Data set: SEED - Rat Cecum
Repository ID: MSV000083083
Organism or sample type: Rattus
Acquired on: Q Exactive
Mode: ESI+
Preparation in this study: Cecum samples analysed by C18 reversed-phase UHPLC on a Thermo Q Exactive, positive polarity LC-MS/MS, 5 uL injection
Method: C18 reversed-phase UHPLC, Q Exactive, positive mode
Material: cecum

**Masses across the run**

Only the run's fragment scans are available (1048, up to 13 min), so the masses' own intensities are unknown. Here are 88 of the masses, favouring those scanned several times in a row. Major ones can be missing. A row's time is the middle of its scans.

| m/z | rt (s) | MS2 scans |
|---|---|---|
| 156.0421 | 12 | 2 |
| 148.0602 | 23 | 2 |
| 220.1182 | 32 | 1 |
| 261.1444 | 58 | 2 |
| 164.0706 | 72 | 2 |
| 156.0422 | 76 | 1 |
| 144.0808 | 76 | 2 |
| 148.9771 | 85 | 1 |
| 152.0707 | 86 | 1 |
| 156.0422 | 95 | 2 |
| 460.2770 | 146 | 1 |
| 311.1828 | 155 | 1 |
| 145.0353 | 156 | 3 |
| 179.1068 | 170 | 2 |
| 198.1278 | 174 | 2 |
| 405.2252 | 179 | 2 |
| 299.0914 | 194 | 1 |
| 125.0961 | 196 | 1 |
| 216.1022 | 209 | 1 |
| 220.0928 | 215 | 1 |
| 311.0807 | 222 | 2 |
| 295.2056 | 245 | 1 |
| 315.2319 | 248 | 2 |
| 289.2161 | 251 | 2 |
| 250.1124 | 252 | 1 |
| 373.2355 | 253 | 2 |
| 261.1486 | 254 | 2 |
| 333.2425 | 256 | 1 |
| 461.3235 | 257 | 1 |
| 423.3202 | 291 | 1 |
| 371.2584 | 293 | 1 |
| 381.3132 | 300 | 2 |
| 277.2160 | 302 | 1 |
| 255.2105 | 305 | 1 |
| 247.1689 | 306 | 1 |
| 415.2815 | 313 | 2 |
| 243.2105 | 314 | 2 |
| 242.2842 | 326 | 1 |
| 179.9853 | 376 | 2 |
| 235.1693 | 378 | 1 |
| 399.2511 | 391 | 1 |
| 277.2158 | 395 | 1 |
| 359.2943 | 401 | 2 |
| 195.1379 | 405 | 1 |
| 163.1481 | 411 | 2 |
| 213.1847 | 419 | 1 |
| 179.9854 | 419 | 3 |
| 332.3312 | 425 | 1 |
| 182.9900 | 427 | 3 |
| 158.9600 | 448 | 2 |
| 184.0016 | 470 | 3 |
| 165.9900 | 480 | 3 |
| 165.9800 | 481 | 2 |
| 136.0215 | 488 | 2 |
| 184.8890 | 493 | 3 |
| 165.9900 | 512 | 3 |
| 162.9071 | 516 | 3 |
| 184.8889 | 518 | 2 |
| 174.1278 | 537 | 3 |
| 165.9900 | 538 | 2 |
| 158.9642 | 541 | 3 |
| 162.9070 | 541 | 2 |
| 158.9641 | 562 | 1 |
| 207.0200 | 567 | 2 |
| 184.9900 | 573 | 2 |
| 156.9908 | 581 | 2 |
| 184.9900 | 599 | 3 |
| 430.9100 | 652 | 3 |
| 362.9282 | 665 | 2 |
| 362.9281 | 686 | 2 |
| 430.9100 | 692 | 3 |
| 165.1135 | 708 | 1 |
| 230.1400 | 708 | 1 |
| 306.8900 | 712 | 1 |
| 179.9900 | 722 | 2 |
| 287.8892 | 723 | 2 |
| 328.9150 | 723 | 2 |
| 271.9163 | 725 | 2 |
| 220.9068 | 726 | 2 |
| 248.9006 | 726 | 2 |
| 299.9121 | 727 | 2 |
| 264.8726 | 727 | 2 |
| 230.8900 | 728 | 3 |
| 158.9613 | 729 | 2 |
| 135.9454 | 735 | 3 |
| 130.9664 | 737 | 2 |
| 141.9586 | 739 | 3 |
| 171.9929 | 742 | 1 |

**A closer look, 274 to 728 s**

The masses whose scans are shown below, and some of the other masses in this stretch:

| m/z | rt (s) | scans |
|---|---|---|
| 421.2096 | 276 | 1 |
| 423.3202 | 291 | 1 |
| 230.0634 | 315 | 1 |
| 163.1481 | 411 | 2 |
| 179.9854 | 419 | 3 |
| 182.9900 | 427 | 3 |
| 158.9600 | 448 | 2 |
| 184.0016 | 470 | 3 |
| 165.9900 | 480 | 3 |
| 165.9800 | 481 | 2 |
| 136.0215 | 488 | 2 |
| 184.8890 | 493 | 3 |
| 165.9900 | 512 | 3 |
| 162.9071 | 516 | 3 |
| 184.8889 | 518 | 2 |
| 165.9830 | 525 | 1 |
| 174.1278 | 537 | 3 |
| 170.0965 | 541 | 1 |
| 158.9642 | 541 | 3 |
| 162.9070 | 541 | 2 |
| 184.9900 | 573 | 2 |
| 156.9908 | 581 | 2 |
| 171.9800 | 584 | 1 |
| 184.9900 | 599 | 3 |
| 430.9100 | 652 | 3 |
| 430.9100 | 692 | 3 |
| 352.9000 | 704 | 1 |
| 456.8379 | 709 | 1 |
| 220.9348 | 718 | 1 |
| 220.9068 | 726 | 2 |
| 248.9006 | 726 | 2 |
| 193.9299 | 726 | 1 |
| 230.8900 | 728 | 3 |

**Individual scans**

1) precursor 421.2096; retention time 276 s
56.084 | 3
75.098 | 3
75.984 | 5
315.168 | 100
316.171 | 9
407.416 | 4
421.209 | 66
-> Ion C23H30N2NaO4+, likely [M+Na]+ of C23H30N2O4; structure open.

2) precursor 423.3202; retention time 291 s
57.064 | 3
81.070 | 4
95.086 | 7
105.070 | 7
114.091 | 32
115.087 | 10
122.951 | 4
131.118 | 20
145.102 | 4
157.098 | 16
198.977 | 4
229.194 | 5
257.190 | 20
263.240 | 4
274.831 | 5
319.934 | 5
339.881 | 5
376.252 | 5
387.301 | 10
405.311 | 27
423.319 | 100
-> Small ions: 157.098 C7H13N2O2+, 131.118 C6H15N2O+, 115.087 C5H11N2O+, 114.091 C6H12NO+, 95.086 C7H11+. No confident formula. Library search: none.

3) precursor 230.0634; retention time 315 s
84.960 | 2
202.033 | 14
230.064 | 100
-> Mass differences fit C2H4 to 202.033. Tentative composition C13H12NOS+.
Chance of each structure for C13H11NOS [M+H]+:
- CCN1C(=O)c2cccc3c(S)ccc1c23 (in silico), p=0.13
- other, p=0.87

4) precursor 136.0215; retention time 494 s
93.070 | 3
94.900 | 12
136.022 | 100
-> Likely inorganic or metal-containing ion. A better scan would help confirm this.

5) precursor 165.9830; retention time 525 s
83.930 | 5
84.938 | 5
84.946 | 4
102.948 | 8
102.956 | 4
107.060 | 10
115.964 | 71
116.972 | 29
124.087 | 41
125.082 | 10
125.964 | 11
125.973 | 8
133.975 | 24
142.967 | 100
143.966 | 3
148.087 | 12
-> Likely inorganic or metal-containing ion.

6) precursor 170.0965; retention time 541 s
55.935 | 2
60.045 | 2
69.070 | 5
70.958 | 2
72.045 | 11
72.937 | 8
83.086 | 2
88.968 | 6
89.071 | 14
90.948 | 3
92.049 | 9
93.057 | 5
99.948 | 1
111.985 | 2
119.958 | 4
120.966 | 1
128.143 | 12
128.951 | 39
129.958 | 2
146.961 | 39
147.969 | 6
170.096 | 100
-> Mass differences fit C6H6 to 92.049. Composition C12H12N+; not identified further. Some main peaks are unassigned, so the spectrum may be mixed.

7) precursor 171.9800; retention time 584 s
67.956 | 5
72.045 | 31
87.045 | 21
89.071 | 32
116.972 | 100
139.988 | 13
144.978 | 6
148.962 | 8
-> No confident formula. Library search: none.

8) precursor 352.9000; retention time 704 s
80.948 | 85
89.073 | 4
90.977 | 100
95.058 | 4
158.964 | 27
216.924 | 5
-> Likely inorganic or metal-containing ion.

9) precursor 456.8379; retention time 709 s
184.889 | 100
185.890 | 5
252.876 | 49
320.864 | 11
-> Likely inorganic or metal-containing ion.

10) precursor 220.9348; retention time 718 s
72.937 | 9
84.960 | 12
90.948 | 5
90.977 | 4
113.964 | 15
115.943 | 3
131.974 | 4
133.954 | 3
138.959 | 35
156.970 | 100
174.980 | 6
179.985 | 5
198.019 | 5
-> Likely inorganic or metal-containing ion.

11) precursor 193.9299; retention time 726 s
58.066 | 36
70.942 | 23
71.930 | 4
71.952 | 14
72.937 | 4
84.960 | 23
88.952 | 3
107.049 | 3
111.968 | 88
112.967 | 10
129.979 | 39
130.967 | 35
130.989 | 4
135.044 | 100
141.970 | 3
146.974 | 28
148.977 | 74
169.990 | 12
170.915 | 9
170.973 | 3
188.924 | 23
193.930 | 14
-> Likely inorganic or metal-containing ion. A better scan would help confirm this.

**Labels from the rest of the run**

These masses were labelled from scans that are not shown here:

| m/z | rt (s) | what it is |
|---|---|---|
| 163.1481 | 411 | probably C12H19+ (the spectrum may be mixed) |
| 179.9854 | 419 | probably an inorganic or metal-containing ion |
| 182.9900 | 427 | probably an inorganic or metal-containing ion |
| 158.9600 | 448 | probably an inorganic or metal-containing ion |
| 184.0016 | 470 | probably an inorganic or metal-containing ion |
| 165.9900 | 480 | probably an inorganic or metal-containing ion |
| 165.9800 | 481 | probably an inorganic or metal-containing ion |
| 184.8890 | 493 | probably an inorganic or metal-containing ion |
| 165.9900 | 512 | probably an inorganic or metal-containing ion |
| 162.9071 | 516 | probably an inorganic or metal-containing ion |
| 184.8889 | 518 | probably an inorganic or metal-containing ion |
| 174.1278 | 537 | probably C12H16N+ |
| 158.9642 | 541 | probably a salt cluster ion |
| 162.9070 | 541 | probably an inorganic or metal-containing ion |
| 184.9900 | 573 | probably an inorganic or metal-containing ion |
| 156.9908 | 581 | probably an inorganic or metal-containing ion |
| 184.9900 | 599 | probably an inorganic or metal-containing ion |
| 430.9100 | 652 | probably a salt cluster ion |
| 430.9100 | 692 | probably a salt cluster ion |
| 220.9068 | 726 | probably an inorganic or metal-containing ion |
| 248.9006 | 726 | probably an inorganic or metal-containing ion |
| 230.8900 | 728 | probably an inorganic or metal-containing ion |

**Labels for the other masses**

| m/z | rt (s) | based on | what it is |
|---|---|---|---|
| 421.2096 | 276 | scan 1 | probably C23H30N2O4 [M+Na]+ |
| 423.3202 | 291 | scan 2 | no label |
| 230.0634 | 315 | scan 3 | tentatively C13H12NOS+ |
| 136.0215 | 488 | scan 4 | probably an inorganic or metal-containing ion |
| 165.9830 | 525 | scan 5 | probably an inorganic or metal-containing ion |
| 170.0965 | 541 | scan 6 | probably C12H12N+ (the spectrum may be mixed) |
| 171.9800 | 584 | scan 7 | no label |
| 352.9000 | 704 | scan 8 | probably an inorganic or metal-containing ion |
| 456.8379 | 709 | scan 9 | probably an inorganic or metal-containing ion |
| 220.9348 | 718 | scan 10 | probably an inorganic or metal-containing ion |
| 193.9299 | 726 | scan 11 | probably an inorganic or metal-containing ion |